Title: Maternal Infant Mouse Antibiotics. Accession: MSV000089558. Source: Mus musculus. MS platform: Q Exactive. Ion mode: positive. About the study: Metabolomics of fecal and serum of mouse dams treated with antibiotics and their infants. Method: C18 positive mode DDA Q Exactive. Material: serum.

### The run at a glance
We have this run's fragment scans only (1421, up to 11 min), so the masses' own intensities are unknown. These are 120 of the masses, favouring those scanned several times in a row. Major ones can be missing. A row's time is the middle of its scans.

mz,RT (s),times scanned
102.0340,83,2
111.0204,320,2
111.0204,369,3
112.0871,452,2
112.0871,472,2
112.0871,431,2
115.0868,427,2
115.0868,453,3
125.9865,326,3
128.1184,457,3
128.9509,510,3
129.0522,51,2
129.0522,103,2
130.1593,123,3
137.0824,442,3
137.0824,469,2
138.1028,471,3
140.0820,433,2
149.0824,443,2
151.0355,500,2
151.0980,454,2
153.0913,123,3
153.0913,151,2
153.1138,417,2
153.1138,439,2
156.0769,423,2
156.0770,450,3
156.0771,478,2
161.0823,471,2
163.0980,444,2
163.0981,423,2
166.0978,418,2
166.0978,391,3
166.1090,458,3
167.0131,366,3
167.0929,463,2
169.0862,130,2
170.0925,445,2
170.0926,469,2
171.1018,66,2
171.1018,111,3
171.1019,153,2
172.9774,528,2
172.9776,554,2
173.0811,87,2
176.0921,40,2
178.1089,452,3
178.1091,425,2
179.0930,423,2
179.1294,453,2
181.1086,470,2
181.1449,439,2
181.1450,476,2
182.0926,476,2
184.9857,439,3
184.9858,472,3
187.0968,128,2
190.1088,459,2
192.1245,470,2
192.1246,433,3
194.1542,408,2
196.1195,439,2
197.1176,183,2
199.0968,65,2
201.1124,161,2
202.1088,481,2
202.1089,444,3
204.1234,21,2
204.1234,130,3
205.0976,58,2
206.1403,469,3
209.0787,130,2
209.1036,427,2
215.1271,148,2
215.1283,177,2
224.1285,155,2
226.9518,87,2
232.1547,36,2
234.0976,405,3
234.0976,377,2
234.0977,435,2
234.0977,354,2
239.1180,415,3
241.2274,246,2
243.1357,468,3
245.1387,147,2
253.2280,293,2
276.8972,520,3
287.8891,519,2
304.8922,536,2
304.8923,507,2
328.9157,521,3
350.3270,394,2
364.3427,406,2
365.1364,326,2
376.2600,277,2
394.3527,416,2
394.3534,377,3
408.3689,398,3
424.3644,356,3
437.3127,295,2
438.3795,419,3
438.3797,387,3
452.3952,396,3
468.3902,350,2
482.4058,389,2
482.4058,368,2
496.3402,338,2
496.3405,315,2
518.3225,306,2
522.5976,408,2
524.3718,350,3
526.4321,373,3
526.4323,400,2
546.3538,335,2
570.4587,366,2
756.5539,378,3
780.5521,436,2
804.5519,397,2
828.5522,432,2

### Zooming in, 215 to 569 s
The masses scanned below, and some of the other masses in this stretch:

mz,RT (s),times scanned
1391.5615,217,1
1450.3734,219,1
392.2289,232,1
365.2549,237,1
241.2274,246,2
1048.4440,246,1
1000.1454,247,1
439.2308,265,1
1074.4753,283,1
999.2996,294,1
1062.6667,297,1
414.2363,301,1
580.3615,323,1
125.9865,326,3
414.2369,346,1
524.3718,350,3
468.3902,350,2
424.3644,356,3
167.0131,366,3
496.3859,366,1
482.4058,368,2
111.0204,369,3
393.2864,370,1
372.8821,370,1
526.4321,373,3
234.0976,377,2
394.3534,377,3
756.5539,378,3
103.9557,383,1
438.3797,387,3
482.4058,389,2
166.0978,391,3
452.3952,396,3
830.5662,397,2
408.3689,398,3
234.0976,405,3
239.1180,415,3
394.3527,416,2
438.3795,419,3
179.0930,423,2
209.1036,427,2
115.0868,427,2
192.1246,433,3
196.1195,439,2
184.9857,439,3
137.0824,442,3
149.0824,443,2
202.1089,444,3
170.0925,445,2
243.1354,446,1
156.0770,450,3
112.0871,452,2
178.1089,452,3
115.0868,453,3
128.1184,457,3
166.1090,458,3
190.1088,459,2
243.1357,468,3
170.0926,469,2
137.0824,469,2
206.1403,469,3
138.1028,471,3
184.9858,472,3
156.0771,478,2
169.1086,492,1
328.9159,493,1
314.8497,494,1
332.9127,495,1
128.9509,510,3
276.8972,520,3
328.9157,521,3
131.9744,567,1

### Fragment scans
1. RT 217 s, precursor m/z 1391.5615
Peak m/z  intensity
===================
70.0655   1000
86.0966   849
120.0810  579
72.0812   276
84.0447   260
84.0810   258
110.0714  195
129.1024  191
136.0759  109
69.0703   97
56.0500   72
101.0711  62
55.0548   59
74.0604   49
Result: Small ions: 136.0759 C8H10NO+, 129.1024 C6H13N2O+, 120.0810 C8H10N+, 110.0714 C5H8N3+, 101.0711 C4H9N2O+, 86.0966 C5H12N+, 84.0810 C5H10N+, 84.0447 C4H6NO+, 72.0812 C4H10N+, 70.0655 C4H8N+, 69.0703 C5H9+, 56.0500 C3H6N+, 55.0548 C4H7+. Possible markers: 120.0810 (phenylalanine immonium), 110.0714 (histidine immonium), 86.0966 (leucine or isoleucine immonium). No formula scored well. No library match.

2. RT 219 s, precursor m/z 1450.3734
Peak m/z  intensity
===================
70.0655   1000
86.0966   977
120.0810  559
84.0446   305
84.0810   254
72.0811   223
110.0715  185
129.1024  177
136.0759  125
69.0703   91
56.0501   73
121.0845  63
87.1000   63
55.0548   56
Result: Small ions: 136.0759 C8H10NO+, 129.1024 C6H13N2O+, 120.0810 C8H10N+, 110.0715 C5H8N3+, 86.0966 C5H12N+, 84.0810 C5H10N+, 84.0446 C4H6NO+, 72.0811 C4H10N+, 70.0655 C4H8N+, 69.0703 C5H9+, 56.0501 C3H6N+, 55.0548 C4H7+. Possible markers: 120.0810 (phenylalanine immonium), 110.0715 (histidine immonium), 86.0966 (leucine or isoleucine immonium). No formula scored well. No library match.

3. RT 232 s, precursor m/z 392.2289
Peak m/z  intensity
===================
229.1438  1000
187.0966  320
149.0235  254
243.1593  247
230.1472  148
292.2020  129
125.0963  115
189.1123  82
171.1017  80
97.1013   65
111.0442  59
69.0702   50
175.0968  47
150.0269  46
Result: Ion C18H34NO8+, likely [M+NH4]+ of C18H30O8; structure open. A better scan would help confirm this. (p = 0.89).
Chance of each structure for C18H30O8 [M+NH4]+: CC(C)(COC(=O)CCCCCCCC(=O)O)COC(=O)CCC(=O)O (in silico), p=13% | none of these, p=87%
Peak formulas, by exact mass: 243.1593 = C13H23O4+ loss of C5H11NO4 | 229.1438 = C12H21O4+ loss of C6H13NO4 | 189.1123 = C9H17O4+ | 187.0966 = C9H15O4+ | 175.0968 = C8H15O4+ | 171.1017 = C9H15O3+ | 149.0235 = C8H5O3+ | 125.0963 = C8H13O+ | 111.0442 = C6H7O2+ | 97.1013 = C7H13+ | 69.0702 = C5H9+

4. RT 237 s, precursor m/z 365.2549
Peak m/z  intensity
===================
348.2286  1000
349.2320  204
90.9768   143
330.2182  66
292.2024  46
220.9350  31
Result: Precursor loses NH3 to 348.2286. Tentative formulas, best first: C19H33N4O3+, score 0.91. Top candidate: [M+H]+ of C19H32N4O3. Assuming C19H33N4O3+: assigned product ions: 348.2286 C19H30N3O3+, 330.2182 C19H28N3O2+, 292.2024 C16H26N3O2+. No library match.

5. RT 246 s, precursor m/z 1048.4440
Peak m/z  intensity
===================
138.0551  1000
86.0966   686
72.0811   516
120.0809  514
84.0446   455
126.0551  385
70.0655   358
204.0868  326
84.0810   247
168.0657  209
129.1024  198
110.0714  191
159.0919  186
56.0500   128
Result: Small ions: 168.0657 C8H10NO3+, 159.0919 C10H11N2+, 138.0551 C7H8NO2+, 129.1024 C6H13N2O+, 126.0551 C6H8NO2+, 120.0809 C8H10N+, 110.0714 C5H8N3+, 86.0966 C5H12N+, 84.0810 C5H10N+, 84.0446 C4H6NO+, 72.0811 C4H10N+, 70.0655 C4H8N+, 56.0500 C3H6N+. Possible markers: 159.0919 (tryptophan immonium), 120.0809 (phenylalanine immonium), 110.0714 (histidine immonium). No formula scored well. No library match.

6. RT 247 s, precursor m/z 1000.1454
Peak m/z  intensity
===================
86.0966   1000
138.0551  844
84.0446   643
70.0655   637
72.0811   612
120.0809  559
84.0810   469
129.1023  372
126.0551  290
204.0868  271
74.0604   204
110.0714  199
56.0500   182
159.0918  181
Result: Small ions: 159.0918 C10H11N2+, 138.0551 C7H8NO2+, 129.1023 C6H13N2O+, 126.0551 C6H8NO2+, 120.0809 C8H10N+, 110.0714 C5H8N3+, 86.0966 C5H12N+, 84.0810 C5H10N+, 84.0446 C4H6NO+, 74.0604 C3H8NO+, 72.0811 C4H10N+, 70.0655 C4H8N+, 56.0500 C3H6N+. Possible markers: 159.0918 (tryptophan immonium), 120.0809 (phenylalanine immonium), 110.0714 (histidine immonium). No formula scored well. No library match.

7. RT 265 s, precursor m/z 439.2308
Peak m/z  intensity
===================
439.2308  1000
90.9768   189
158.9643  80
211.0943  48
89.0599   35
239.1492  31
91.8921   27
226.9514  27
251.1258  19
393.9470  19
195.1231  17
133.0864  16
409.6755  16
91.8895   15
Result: Tentative composition C21H36NaO8+.

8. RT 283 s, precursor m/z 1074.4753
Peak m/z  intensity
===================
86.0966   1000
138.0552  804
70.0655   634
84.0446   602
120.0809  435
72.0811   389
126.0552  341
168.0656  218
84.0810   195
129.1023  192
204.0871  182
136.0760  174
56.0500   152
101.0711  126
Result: Small ions: 168.0656 C8H10NO3+, 138.0552 C7H8NO2+, 136.0760 C8H10NO+, 129.1023 C6H13N2O+, 126.0552 C6H8NO2+, 120.0809 C8H10N+, 101.0711 C4H9N2O+, 86.0966 C5H12N+, 84.0810 C5H10N+, 84.0446 C4H6NO+, 72.0811 C4H10N+, 70.0655 C4H8N+, 56.0500 C3H6N+. Possible markers: 136.0760 (tyrosine immonium), 120.0809 (phenylalanine immonium), 86.0966 (leucine or isoleucine immonium). No formula scored well. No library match.

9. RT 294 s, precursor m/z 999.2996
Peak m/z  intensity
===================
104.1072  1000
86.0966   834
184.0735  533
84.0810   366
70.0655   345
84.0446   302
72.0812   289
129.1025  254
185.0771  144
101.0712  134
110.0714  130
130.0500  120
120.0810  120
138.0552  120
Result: Small ions: 138.0552 C7H8NO2+, 130.0500 C5H8NO3+, 129.1025 C6H13N2O+, 120.0810 C8H10N+, 110.0714 C5H8N3+, 104.1072 C5H14NO+, 101.0712 C4H9N2O+, 86.0966 C5H12N+, 84.0810 C5H10N+, 84.0446 C4H6NO+, 72.0812 C4H10N+, 70.0655 C4H8N+. Possible markers: 104.1072 (choline), 84.0810 (lysine or pipecolate immonium), 84.0446 (glutamate or glutamine fragment). No formula scored well. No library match.

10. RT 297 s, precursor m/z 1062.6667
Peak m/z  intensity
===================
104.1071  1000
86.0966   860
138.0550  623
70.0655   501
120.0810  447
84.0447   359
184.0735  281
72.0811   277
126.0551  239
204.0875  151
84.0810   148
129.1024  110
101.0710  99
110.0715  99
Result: Tentative composition C48H89N13NaO12+. (p = 0.65).
Peak formulas, by exact mass: 138.0550 = C7H8NO2+ | 129.1024 = C6H13N2O+ | 126.0551 = C6H8NO2+ | 120.0810 = C8H10N+ | 110.0715 = C5H8N3+ | 104.1071 = C5H14NO+ | 101.0710 = C4H9N2O+ | 86.0966 = C5H12N+ | 84.0810 = C5H10N+ | 84.0447 = C4H6NO+ | 72.0811 = C4H10N+ | 70.0655 = C4H8N+

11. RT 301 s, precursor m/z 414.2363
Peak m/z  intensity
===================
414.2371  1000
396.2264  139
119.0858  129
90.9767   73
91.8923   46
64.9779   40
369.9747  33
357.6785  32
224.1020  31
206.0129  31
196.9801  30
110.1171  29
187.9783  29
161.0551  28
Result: Tentative composition C21H33N3NaO4+. This ion alone may not settle the call.

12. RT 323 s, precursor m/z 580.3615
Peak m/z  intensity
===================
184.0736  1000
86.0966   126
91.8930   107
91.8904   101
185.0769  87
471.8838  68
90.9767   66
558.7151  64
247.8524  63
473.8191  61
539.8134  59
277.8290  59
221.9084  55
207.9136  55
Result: Tentative composition C28H55NO9P+. (p = 0.77).
Peak formulas, by exact mass: 184.0736 = C5H15NO4P+ | 86.0966 = C5H12N+

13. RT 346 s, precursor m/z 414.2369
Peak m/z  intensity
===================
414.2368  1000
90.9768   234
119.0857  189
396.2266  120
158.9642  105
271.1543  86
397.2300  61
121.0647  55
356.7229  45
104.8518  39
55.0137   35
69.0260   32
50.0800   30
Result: Precursor loses H2O to 396.2266. Small ions: 121.0647 C8H9O+, 119.0857 C9H11+. No formula scored well. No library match.

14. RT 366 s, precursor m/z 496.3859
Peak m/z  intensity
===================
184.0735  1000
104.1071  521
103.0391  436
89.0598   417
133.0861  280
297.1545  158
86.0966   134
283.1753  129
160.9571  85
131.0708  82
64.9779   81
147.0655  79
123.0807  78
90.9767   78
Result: Small ions: 147.0655 C6H11O4+, 133.0861 C6H13O3+, 131.0708 C6H11O3+, 123.0807 C8H11O+, 104.1071 C5H14NO+, 103.0391 C4H7O3+, 89.0598 C4H9O2+, 86.0966 C5H12N+. Possible markers: 133.0861 (polyethylene glycol unit), 104.1071 (choline), 89.0598 (polyethylene glycol unit). No formula scored well. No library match.

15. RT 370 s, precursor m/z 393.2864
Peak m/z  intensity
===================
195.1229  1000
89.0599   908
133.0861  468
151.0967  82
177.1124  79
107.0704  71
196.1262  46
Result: Tentative composition C21H37N4O3+. The call may need more than this one scan. (p = 0.62).
Chance of each structure for C21H33N3O3 [M+NH4]+: CC(C)(C)C(=O)Nc1cc(NC(=O)C(C)(C)C)cc(NC(=O)C(C)(C)C)c1, p=37% | none of these, p=63%
Peak formulas, by exact mass: 107.0704 = C4H11O3+

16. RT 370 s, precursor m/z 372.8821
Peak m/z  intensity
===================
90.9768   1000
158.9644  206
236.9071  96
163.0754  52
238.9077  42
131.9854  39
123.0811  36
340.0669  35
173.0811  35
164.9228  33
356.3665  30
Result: Likely inorganic or metal-containing ion. (p = 0.80)

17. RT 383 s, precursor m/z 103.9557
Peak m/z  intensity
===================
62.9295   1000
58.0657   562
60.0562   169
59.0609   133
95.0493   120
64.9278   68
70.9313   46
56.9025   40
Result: No formula scored well. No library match.

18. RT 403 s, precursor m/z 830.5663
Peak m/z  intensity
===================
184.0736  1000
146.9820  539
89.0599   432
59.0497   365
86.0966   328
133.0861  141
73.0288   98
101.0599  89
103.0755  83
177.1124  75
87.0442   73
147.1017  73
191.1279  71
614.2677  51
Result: Tentative composition C46H82NNaO8P+. (p = 0.82). Class: Glycerophospholipids. A better scan would help confirm this.
Peak formulas, by exact mass: 191.1279 = C9H19O4+ | 147.1017 = C7H15O3+ | 146.9820 = C2H5NaO4P+ | 103.0755 = C5H11O2+ | 101.0599 = C5H9O2+ | 87.0442 = C4H7O2+ | 86.0966 = C5H12N+ | 73.0288 = C3H5O2+ | 59.0497 = C3H7O+

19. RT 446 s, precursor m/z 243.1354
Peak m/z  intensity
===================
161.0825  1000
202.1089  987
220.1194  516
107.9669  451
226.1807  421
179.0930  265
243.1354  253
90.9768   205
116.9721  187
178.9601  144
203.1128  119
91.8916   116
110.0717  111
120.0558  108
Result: The ion is C12H15N6+. This ion alone may not settle the call.

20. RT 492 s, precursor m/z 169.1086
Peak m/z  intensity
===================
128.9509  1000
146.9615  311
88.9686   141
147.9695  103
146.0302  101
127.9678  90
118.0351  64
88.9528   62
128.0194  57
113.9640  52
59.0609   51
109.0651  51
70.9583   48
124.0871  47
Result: The ion is C7H13N4O+. A better scan would help confirm this. Much of the strong signal is not assigned to this ion.

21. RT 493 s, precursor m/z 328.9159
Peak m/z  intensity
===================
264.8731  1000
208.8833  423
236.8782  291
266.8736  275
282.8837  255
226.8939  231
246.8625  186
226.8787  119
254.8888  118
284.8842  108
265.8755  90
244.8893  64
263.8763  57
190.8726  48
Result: Likely inorganic or metal-containing ion. (p = 0.80)

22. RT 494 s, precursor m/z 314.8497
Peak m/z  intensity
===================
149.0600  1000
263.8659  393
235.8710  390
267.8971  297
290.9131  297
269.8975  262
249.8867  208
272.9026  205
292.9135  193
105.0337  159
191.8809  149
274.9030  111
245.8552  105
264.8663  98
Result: Likely inorganic or metal-containing ion. (p = 0.80)

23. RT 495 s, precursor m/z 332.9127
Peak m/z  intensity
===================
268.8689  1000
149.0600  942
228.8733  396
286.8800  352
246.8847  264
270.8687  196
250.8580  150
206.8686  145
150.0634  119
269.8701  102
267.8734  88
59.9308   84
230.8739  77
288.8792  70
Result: Likely inorganic or metal-containing ion. (p = 0.80)

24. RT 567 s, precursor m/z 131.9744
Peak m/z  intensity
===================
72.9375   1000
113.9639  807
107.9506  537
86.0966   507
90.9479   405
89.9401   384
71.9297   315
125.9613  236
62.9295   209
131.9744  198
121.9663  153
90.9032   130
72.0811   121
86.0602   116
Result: Reads as iron adduct ion (FeC2H6NO2+). (p = 0.97)

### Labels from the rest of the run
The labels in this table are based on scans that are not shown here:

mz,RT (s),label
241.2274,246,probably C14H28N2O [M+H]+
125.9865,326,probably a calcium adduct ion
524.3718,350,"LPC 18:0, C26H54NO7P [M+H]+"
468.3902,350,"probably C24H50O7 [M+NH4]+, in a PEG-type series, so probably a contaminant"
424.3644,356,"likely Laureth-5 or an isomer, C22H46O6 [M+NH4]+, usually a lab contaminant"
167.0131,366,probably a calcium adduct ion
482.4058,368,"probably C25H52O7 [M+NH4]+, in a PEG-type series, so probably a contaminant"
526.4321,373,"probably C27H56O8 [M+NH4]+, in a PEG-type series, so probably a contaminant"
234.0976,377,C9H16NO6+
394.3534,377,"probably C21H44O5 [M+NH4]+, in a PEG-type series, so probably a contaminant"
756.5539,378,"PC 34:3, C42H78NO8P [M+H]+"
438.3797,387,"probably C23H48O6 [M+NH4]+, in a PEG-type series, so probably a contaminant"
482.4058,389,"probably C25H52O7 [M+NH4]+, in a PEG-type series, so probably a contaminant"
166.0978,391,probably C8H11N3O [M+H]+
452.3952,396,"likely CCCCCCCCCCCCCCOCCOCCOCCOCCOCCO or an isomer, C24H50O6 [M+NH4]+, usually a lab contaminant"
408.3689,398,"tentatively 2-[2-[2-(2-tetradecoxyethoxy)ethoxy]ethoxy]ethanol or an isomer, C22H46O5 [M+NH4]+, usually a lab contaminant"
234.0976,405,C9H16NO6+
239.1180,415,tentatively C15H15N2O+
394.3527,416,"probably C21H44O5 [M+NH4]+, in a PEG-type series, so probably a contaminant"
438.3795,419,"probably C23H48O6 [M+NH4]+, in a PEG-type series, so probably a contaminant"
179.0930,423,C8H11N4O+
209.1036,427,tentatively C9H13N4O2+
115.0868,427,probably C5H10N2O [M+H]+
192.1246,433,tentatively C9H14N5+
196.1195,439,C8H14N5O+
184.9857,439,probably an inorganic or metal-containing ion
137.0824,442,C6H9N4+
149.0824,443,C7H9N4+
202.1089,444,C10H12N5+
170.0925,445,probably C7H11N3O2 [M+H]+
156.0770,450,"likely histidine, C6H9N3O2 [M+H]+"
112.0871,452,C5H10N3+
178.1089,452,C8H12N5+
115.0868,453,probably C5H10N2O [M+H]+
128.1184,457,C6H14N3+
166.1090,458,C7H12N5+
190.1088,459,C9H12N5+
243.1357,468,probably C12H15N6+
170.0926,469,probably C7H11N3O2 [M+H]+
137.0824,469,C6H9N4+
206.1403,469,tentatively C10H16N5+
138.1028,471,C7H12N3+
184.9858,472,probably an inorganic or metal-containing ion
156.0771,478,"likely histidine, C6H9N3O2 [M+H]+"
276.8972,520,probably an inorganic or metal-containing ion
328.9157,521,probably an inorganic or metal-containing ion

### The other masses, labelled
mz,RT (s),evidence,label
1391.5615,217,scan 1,unlabelled
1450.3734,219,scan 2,unlabelled
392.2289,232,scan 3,probably C18H30O8 [M+NH4]+
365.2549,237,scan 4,unlabelled
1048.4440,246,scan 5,unlabelled
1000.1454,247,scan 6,unlabelled
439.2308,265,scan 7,tentatively C21H36NaO8+
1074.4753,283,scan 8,unlabelled
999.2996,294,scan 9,unlabelled
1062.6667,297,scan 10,tentatively C48H89N13NaO12+
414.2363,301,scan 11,tentatively C21H33N3NaO4+
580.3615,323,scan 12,tentatively C28H55NO9P+
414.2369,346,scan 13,unlabelled
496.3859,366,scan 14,unlabelled
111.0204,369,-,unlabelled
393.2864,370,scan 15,tentatively C21H37N4O3+
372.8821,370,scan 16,probably an inorganic or metal-containing ion
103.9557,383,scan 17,unlabelled
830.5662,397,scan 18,tentatively C46H82NNaO8P+
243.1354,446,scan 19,probably C12H15N6+
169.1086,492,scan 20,probably C7H13N4O+ (the spectrum may be mixed)
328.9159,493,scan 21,probably an inorganic or metal-containing ion
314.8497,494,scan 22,probably an inorganic or metal-containing ion
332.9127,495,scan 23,probably an inorganic or metal-containing ion
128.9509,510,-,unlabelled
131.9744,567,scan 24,probably an iron adduct ion